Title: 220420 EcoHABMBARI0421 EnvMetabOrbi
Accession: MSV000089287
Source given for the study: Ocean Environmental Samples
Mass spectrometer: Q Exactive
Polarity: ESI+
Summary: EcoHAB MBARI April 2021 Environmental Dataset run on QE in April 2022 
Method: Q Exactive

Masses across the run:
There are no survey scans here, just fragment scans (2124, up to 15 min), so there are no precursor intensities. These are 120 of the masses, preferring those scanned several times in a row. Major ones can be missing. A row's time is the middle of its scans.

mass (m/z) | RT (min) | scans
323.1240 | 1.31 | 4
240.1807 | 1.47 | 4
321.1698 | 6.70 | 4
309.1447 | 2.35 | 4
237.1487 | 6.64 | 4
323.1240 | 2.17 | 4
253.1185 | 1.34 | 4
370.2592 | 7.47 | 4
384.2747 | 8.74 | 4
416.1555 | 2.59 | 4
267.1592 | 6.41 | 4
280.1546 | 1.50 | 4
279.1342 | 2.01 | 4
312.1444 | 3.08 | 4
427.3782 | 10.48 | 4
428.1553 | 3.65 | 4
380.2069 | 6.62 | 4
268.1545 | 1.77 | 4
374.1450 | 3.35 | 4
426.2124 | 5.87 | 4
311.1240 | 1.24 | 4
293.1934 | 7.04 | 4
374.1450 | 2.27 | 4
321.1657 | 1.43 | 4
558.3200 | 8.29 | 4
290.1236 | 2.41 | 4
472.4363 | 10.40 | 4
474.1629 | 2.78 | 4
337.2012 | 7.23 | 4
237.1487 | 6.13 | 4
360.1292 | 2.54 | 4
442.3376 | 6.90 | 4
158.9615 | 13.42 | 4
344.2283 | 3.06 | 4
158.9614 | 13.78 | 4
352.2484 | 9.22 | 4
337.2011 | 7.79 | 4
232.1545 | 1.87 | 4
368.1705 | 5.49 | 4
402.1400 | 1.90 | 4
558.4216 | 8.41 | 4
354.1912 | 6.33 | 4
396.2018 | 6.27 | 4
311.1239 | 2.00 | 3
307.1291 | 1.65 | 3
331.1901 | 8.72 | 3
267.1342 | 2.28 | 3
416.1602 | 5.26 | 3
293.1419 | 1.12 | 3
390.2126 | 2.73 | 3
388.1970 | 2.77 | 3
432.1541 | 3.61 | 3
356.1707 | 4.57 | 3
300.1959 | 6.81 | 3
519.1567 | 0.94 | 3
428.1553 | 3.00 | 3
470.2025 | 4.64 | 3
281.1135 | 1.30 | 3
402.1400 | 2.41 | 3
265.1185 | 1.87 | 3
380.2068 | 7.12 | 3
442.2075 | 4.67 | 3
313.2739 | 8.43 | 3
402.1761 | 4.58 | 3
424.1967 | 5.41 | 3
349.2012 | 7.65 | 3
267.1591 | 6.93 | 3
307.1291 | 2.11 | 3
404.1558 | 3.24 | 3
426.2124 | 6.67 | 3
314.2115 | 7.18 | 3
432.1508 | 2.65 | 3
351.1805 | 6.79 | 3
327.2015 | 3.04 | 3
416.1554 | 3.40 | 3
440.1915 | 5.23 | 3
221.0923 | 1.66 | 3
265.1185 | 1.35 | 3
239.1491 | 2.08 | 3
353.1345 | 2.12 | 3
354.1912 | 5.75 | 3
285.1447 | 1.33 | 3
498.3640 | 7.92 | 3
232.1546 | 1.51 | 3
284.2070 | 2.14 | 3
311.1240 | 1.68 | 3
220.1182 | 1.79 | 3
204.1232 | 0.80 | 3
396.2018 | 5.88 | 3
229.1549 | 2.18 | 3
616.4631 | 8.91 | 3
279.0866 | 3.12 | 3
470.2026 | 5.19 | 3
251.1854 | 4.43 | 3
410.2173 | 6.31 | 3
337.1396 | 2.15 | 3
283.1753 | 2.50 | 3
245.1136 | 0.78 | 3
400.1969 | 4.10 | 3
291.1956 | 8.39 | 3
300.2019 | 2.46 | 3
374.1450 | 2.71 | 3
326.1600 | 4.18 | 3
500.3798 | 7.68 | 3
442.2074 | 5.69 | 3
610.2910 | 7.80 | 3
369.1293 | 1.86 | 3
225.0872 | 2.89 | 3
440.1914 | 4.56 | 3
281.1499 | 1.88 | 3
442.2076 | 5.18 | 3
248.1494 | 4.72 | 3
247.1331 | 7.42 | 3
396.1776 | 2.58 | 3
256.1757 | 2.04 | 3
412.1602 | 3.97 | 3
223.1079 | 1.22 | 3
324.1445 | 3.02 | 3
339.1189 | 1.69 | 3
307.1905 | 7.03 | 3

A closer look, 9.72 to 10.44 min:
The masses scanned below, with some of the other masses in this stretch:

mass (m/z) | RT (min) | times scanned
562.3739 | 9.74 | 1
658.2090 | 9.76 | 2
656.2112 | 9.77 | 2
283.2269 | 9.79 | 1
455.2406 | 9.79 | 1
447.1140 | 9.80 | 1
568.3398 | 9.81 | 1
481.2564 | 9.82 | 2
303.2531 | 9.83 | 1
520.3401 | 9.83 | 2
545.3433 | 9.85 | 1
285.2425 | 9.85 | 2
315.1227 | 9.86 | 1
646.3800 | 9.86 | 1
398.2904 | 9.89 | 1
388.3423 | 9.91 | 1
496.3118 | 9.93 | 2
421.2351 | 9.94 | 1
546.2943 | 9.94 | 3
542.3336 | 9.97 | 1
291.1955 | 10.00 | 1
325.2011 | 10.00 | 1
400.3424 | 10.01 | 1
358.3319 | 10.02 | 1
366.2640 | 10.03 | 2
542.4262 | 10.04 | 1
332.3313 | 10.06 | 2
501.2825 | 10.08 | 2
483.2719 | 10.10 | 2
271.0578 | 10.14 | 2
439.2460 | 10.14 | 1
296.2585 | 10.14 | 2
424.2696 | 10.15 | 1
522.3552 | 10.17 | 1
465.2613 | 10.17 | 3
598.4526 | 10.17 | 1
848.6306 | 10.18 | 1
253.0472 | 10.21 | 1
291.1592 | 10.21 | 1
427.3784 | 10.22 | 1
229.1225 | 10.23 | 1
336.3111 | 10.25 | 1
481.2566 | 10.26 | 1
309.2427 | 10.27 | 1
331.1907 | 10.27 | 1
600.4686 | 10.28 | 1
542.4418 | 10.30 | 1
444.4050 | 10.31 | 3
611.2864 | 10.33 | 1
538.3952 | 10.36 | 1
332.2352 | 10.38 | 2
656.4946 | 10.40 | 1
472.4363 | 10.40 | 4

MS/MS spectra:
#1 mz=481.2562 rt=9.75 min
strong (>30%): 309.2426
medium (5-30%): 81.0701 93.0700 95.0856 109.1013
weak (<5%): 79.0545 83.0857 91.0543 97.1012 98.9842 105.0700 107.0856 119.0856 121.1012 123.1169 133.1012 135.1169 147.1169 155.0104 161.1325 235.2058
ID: [M+H]+ of LPG 16:2, C22H41O9P.
Fragment ions:
  81.0701 C6H9+
  83.0857 C6H11+
  93.0700 C7H9+
  95.0856 C7H11+
  109.1013 C8H13+
  121.1012 C9H13+
  135.1169 C10H15+
  309.2426 C19H33O3+

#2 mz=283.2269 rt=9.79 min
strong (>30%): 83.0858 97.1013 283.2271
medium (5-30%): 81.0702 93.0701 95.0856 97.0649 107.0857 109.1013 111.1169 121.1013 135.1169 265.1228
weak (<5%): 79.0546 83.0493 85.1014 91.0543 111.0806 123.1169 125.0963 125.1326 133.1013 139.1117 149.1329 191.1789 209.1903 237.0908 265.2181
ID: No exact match. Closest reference: MG 12:0 ([M+H-H2O]+ 257.2111), shifted by +26.0157 (+C2H2). That gives C17H31O3+. The formula is firmer than the structure.
Fragment ions:
  79.0546 C6H7+
  81.0702 C6H9+
  83.0493 C5H7O+
  83.0858 C6H11+
  85.1014 C6H13+
  91.0543 C7H7+
  93.0701 C7H9+
  95.0856 C7H11+
  97.0649 C6H9O+
  97.1013 C7H13+
  107.0857 C8H11+
  109.1013 C8H13+
  111.0806 C7H11O+
  111.1169 C8H15+
  121.1013 C9H13+
  123.1169 C9H15+
  125.0963 C8H13O+
  133.1013 C10H13+
  135.1169 C10H15+
  149.1329 C11H17+
  209.1903 C14H25O+
  283.2271 C17H31O3+ precursor

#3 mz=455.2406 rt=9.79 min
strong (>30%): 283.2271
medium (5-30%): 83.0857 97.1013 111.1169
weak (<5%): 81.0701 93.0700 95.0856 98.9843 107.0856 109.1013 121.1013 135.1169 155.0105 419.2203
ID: [M+H]+ of LPG 14:1, C20H39O9P.
Fragment ions:
  83.0857 C6H11+
  97.1013 C7H13+
  111.1169 C8H15+
  155.0105 C3H8O5P+
  283.2271 C17H31O3+

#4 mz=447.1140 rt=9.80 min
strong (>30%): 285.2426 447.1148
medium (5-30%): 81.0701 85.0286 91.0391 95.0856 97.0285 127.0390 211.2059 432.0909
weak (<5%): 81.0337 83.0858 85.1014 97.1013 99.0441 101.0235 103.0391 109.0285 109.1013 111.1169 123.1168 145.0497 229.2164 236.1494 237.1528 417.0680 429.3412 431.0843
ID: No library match. No confident formula. Fragments with one fitting formula: 145.0497 C6H9O4+, 127.0390 C6H7O3+, 123.1168 C9H15+, 111.1169 C8H15+, 109.1013 C8H13+, 109.0285 C6H5O2+, 103.0391 C4H7O3+, 101.0235 C4H5O3+, 99.0441 C5H7O2+, 97.1013 C7H13+, 97.0285 C5H5O2+, 95.0856 C7H11+, 91.0391 C3H7O3+, 85.1014 C6H13+, 85.0286 C4H5O2+, 83.0858 C6H11+, 81.0701 C6H9+, 81.0337 C5H5O+.

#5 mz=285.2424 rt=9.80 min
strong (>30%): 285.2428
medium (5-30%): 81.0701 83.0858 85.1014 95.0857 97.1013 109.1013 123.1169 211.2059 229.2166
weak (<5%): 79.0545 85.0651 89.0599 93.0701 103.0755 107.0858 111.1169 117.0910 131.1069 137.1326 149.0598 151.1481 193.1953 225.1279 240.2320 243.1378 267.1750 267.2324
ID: Composition C17H33O3+; not identified further.
Fragment ions:
  81.0701 C6H9+
  83.0858 C6H11+
  85.0651 C5H9O+
  85.1014 C6H13+
  95.0857 C7H11+
  97.1013 C7H13+
  103.0755 C5H11O2+
  109.1013 C8H13+
  111.1169 C8H15+
  117.0910 C6H13O2+
  123.1169 C9H15+
  137.1326 C10H17+
  211.2059 C14H27O+
  229.2166 C14H29O2+
  285.2428 C17H33O3+ precursor

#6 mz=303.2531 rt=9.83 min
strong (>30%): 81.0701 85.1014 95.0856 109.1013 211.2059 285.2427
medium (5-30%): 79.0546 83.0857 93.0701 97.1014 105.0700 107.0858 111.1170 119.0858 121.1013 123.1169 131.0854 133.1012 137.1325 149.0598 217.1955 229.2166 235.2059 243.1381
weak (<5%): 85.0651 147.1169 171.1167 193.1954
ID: Tentatively the lipid MG 14:0 (C17H34O4, [M+H]+).
Fragment ions:
  79.0546 C6H7+
  81.0701 C6H9+
  83.0857 C6H11+
  85.0651 C5H9O+
  85.1014 C6H13+
  93.0701 C7H9+
  95.0856 C7H11+
  97.1014 C7H13+
  105.0700 C8H9+
  107.0858 C8H11+
  109.1013 C8H13+
  111.1170 C8H15+
  119.0858 C9H11+
  121.1013 C9H13+
  123.1169 C9H15+
  131.0854 C10H11+
  133.1012 C10H13+
  137.1325 C10H17+
  147.1169 C11H15+
  193.1954 C14H25+
  211.2059 C14H27O+
  217.1955 C16H25+
  229.2166 C14H29O2+
  235.2059 C16H27O+
  285.2427 C17H33O3+

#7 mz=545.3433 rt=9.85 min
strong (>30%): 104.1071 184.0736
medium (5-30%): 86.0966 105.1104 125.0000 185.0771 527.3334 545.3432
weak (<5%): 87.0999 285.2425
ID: Likely formula C28H50NO7P ([M+H]+, ion C28H51NO7P+). Likely class: Glycerophospholipids. What was isolated is the M+1 isotope of that ion.

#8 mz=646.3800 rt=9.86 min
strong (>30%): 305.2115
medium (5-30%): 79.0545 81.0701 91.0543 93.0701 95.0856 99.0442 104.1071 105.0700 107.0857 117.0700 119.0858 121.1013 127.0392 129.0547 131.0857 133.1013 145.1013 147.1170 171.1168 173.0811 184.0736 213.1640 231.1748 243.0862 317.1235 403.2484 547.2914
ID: Likely formula C32H52O12 ([M+NH4]+, ion C32H56NO12+).
Fragment ions:
  79.0545 C6H7+
  81.0701 C6H9+
  91.0543 C7H7+
  93.0701 C7H9+
  95.0856 C7H11+
  99.0442 C5H7O2+
  105.0700 C8H9+
  107.0857 C8H11+
  117.0700 C9H9+
  119.0858 C9H11+
  121.1013 C9H13+
  127.0392 C6H7O3+
  129.0547 C6H9O3+
  131.0857 C10H11+
  133.1013 C10H13+
  145.1013 C11H13+
  147.1170 C11H15+
  171.1168 C13H15+
  173.0811 C8H13O4+
  213.1640 C16H21+
  231.1748 C16H23O+
  243.0862 C11H15O6+
  305.2115 C19H29O3+
  317.1235 C14H21O8+
  547.2914 C30H43O9+

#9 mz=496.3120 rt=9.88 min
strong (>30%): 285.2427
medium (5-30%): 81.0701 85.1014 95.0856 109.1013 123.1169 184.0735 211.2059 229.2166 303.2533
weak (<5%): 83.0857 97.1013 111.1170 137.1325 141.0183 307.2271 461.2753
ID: Likely formula C23H42O10 ([M+NH4]+, ion C23H46NO10+). Likely class: Fatty Acyls.
Fragment ions:
  81.0701 C6H9+
  85.1014 C6H13+
  95.0856 C7H11+
  97.1013 C7H13+
  109.1013 C8H13+
  111.1170 C8H15+
  123.1169 C9H15+
  211.2059 C14H27O+
  229.2166 C14H29O2+
  285.2427 C17H33O3+
  303.2533 C17H35O4+

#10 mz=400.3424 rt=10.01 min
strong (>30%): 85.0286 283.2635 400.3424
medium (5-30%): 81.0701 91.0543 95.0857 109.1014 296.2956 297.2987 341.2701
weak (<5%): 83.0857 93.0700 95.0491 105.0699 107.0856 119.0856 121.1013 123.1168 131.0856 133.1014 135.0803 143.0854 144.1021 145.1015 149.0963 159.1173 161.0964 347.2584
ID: Level 3: CAR 16:0 | C23H45NO4 | [M+H]+.
Fragment ions:
  81.0701 C6H9+
  85.0286 C4H5O2+
  91.0543 C7H7+
  93.0700 C7H9+
  95.0857 C7H11+
  107.0856 C8H11+
  109.1014 C8H13+
  121.1013 C9H13+
  283.2635 C18H35O2+
  296.2956 C19H38NO+
  400.3424 C23H46NO4+ precursor

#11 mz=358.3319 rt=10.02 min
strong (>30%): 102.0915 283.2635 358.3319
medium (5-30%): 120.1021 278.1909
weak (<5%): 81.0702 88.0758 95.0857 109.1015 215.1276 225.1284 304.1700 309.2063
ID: Composition C21H44NO3+; not identified further.
Fragment ions:
  283.2635 C18H35O2+
  358.3319 C21H44NO3+ precursor

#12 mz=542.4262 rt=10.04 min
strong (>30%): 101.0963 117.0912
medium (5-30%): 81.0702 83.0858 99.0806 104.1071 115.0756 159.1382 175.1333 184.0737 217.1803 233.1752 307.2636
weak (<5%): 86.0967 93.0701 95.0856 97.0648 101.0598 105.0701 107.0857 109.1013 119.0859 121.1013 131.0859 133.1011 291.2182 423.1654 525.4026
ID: Likely formula C27H56O9 ([M+NH4]+, ion C27H60NO9+). Likely class: Organooxygen compounds.
Fragment ions:
  81.0702 C6H9+
  83.0858 C6H11+
  95.0856 C7H11+
  99.0806 C6H11O+
  101.0963 C6H13O+
  109.1013 C8H13+
  115.0756 C6H11O2+
  117.0912 C6H13O2+
  159.1382 C9H19O2+
  175.1333 C9H19O3+
  217.1803 C12H25O3+
  233.1752 C12H25O4+
Ranked candidates for C27H56O9 [M+NH4]+:
  CCCOC(C)COC(C)COC(C)COC(C)COC(C)COC(C)COC(C)COC(C)CO 0.17
  CC(O)COC(C)COC(C)COC(C)COC(C)COC(C)COC(C)COC(C)COC(C)C (in silico) 0.10
  something else 0.73

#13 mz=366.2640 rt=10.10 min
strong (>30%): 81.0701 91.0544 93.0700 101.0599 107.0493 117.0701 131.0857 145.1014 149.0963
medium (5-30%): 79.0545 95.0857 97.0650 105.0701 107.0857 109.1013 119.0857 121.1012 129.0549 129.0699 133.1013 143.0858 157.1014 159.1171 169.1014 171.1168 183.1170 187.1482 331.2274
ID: Likely formula C21H32O4 ([M+NH4]+, ion C21H36NO4+).
Fragment ions:
  79.0545 C6H7+
  81.0701 C6H9+
  91.0544 C7H7+
  93.0700 C7H9+
  95.0857 C7H11+
  97.0650 C6H9O+
  101.0599 C5H9O2+
  105.0701 C8H9+
  107.0493 C7H7O+
  107.0857 C8H11+
  109.1013 C8H13+
  117.0701 C9H9+
  119.0857 C9H11+
  121.1012 C9H13+
  129.0549 C6H9O3+
  129.0699 C10H9+
  131.0857 C10H11+
  133.1013 C10H13+
  143.0858 C11H11+
  145.1014 C11H13+
  149.0963 C10H13O+
  157.1014 C12H13+
  159.1171 C12H15+
  169.1014 C13H13+
  171.1168 C13H15+
  183.1170 C14H15+
  187.1482 C14H19+
  331.2274 C21H31O3+

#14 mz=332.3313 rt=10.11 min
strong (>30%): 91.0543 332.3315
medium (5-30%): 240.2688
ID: Benzyl-dimethyl-tetradecylammonium, CCCCCCCCCCCCCC[N+](C)(C)Cc1ccccc1 or a close isomer (C23H42N, [M]+). Likely class: Benzene and substituted derivatives.
Fragment ions:
  91.0543 C7H7+
  240.2688 C16H34N+
  332.3315 C23H42N+ precursor

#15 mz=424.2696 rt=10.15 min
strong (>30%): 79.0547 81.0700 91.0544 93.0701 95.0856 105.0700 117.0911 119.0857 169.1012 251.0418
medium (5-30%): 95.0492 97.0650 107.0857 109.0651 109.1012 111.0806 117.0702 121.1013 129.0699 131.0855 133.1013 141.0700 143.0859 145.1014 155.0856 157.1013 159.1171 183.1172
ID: Best ion formula, uncertain: C23H38NO6+.
Fragment ions:
  79.0547 C6H7+
  81.0700 C6H9+
  91.0544 C7H7+
  93.0701 C7H9+
  95.0492 C6H7O+
  95.0856 C7H11+
  97.0650 C6H9O+
  105.0700 C8H9+
  107.0857 C8H11+
  109.0651 C7H9O+
  109.1012 C8H13+
  111.0806 C7H11O+
  117.0702 C9H9+
  117.0911 C6H13O2+
  119.0857 C9H11+
  121.1013 C9H13+
  129.0699 C10H9+
  131.0855 C10H11+
  133.1013 C10H13+
  141.0700 C11H9+
  143.0859 C11H11+
  145.1014 C11H13+
  155.0856 C12H11+
  157.1013 C12H13+
  159.1171 C12H15+
  169.1012 C13H13+
  183.1172 C14H15+

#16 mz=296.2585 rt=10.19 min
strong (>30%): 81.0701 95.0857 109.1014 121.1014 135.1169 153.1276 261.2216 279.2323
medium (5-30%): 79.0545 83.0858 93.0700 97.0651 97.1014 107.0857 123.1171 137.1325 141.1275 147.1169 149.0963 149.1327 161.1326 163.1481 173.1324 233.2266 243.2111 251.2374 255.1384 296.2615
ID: Composition C18H34NO2+; not identified further.
Fragment ions:
  79.0545 C6H7+
  81.0701 C6H9+
  83.0858 C6H11+
  93.0700 C7H9+
  95.0857 C7H11+
  97.0651 C6H9O+
  97.1014 C7H13+
  107.0857 C8H11+
  109.1014 C8H13+
  121.1014 C9H13+
  123.1171 C9H15+
  135.1169 C10H15+
  137.1325 C10H17+
  141.1275 C9H17O+
  147.1169 C11H15+
  149.0963 C10H13O+
  149.1327 C11H17+
  153.1276 C10H17O+
  161.1326 C12H17+
  163.1481 C12H19+
  233.2266 C17H29+
  243.2111 C18H27+
  251.2374 C17H31O+
  261.2216 C18H29O+
  279.2323 C18H31O2+
  296.2615 C18H34NO2+ precursor

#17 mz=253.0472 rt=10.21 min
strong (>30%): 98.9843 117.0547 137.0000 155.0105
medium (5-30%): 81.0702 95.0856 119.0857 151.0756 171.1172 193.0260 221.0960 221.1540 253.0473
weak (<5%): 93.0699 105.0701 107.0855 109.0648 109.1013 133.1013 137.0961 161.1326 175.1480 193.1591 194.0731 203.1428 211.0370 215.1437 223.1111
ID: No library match. Candidate ion formulas, none certain: C8H14O7P+, score 0.44; C13H10NaO4+, score 0.11. Fragments with one fitting formula: 117.0547 C5H9O3+, 95.0856 C7H11+, 81.0702 C6H9+.

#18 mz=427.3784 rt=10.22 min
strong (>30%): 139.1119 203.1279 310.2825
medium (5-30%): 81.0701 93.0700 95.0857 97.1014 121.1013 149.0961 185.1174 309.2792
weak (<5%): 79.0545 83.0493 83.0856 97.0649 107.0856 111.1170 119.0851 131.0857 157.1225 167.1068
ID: Likely formula C26H50O4 ([M+H]+, ion C26H51O4+). Likely class: Fatty Acyls.
Fragment ions:
  81.0701 C6H9+
  93.0700 C7H9+
  95.0857 C7H11+
  97.0649 C6H9O+
  97.1014 C7H13+
  111.1170 C8H15+
  121.1013 C9H13+
  139.1119 C9H15O+
  149.0961 C10H13O+
  185.1174 C10H17O3+
  203.1279 C10H19O4+
  309.2792 C20H37O2+
Ranked candidates for C26H50O4 [M+H]+:
  bis (2ethylhexyl) sebacate, CCCCC(CC)COC(=O)CCCCCCCCC(=O)OCC(CC)CCCC 0.23
  Dioctyl sebacate, CCCCCCCCOC(=O)CCCCCCCCC(=O)OCCCCCCCC 0.09
  10-O-(2-ethylhexyl) 1-O-octyl decanedioate, CCCCCCCCOC(=O)CCCCCCCCC(=O)OCC(CC)CCCC 0.05
  bis(6-methylheptyl) decanedioate, CC(C)CCCCCOC(=O)CCCCCCCCC(=O)OCCCCCC(C)C 0.04
  something else 0.59

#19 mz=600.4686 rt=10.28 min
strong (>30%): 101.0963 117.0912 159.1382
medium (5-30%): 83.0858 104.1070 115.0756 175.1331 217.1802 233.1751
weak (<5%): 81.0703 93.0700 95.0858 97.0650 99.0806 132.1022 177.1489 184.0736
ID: Likely formula C30H62O10 ([M+NH4]+, ion C30H66NO10+).
Fragment ions:
  83.0858 C6H11+
  99.0806 C6H11O+
  101.0963 C6H13O+
  115.0756 C6H11O2+
  117.0912 C6H13O2+
  159.1382 C9H19O2+
  175.1331 C9H19O3+
  217.1802 C12H25O3+
  233.1751 C12H25O4+
Ranked candidates for C30H62O10 [M+NH4]+:
  CC(O)COC(C)COC(C)COC(C)COC(C)COC(C)COC(C)COC(C)COC(C)COC(C)C (in silico) 0.12
  something else 0.88

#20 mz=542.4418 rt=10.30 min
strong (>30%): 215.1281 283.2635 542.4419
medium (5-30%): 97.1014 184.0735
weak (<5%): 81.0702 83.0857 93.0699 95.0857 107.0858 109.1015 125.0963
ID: Best ion formula, uncertain: C31H60NO6+. This spectrum alone may not be enough to confirm it.
Fragment ions:
  97.1014 C7H13+
  125.0963 C8H13O+
  215.1281 C11H19O4+
  283.2635 C18H35O2+
  542.4419 C31H60NO6+ precursor

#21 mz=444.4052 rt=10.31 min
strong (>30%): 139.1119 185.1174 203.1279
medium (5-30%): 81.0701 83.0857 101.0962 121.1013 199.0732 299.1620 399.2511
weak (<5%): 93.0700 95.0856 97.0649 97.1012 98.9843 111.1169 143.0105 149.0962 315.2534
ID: Likely formula C26H50O4 ([M+NH4]+, ion C26H54NO4+). Likely class: Fatty Acyls.
Fragment ions:
  81.0701 C6H9+
  83.0857 C6H11+
  101.0962 C6H13O+
  121.1013 C9H13+
  139.1119 C9H15O+
  185.1174 C10H17O3+
  203.1279 C10H19O4+
Ranked candidates for C26H50O4 [M+NH4]+:
  Dioctyl sebacate, CCCCCCCCOC(=O)CCCCCCCCC(=O)OCCCCCCCC 0.27
  dioctan-3-yl decanedioate, CCCCCC(CC)OC(=O)CCCCCCCCC(=O)OC(CC)CCCCC 0.06
  10-O-octan-3-yl 1-O-octyl decanedioate, CCCCCCCCOC(=O)CCCCCCCCC(=O)OC(CC)CCCCC 0.05
  bis (2ethylhexyl) sebacate, CCCCC(CC)COC(=O)CCCCCCCCC(=O)OCC(CC)CCCC 0.05
  dioctan-2-yl decanedioate, CCCCCCC(C)OC(=O)CCCCCCCCC(=O)OC(C)CCCCCC 0.04
  something else 0.53

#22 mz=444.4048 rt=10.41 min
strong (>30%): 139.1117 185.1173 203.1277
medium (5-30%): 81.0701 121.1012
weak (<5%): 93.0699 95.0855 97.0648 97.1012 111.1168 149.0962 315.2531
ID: Composition C26H54NO4+; not identified further. Likely class: Fatty Acyls.
Fragment ions:
  81.0701 C6H9+
  121.1012 C9H13+
  139.1117 C9H15O+
  185.1173 C10H17O3+
  203.1277 C10H19O4+

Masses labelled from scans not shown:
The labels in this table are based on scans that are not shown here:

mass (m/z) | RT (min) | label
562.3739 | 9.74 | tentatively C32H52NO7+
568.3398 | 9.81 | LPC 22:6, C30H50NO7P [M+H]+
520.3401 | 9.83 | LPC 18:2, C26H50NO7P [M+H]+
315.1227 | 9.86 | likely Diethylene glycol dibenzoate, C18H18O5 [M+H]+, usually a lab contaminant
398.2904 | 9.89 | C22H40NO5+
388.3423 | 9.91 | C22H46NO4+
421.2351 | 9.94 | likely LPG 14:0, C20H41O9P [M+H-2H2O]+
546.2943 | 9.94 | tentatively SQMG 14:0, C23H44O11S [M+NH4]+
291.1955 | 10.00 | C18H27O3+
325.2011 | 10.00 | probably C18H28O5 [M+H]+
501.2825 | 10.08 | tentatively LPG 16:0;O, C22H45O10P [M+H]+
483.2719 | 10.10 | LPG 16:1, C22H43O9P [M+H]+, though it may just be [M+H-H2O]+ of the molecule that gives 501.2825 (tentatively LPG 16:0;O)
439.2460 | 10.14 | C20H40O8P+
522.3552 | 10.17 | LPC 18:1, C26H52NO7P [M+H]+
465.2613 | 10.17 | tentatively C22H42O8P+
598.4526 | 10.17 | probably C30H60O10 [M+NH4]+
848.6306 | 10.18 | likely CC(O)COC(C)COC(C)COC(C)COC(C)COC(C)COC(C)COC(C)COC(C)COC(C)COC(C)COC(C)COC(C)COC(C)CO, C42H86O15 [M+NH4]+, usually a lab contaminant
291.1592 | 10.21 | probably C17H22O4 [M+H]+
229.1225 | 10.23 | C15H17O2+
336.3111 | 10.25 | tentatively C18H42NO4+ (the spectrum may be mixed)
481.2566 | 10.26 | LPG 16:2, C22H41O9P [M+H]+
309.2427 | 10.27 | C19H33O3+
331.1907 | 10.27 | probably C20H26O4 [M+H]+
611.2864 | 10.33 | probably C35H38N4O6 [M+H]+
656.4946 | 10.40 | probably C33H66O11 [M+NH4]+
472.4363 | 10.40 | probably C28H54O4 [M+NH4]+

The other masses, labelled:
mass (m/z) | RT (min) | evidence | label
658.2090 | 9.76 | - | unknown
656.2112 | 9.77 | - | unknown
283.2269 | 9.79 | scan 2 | C17H31O3+
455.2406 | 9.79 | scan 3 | LPG 14:1, C20H39O9P [M+H]+
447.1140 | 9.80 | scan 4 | unknown
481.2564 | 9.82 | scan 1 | LPG 16:2, C22H41O9P [M+H]+
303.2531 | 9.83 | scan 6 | tentatively MG 14:0, C17H34O4 [M+H]+
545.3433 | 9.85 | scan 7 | perhaps an isotope peak of C28H51NO7P+
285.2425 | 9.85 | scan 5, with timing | probably [M+H-H2O]+ of the molecule that gives 303.2531 (tentatively MG 14:0)
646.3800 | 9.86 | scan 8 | probably C32H52O12 [M+NH4]+
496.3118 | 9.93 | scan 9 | probably C23H42O10 [M+NH4]+
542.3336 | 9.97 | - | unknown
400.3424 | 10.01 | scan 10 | CAR 16:0, C23H45NO4 [M+H]+
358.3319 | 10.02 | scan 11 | C21H44NO3+
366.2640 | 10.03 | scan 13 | probably C21H32O4 [M+NH4]+
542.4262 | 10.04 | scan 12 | probably C27H56O9 [M+NH4]+
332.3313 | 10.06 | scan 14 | Benzyl-dimethyl-tetradecylammonium or an isomer, C23H42N [M]+, usually a lab contaminant
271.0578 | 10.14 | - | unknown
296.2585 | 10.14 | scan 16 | C18H34NO2+
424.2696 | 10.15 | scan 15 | tentatively C23H38NO6+
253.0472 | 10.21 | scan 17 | unknown
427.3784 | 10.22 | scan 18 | probably C26H50O4 [M+H]+
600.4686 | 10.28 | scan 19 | probably C30H62O10 [M+NH4]+
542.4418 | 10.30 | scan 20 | tentatively C31H60NO6+
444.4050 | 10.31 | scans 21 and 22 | probably C26H50O4 [M+NH4]+
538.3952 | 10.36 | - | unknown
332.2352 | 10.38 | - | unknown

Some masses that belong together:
- At 9.83 min, 2 masses probably come from one molecule, tentatively MG 14:0 (C17H34O4): 303.2531 [M+H]+ and 285.2425 [M+H-H2O]+.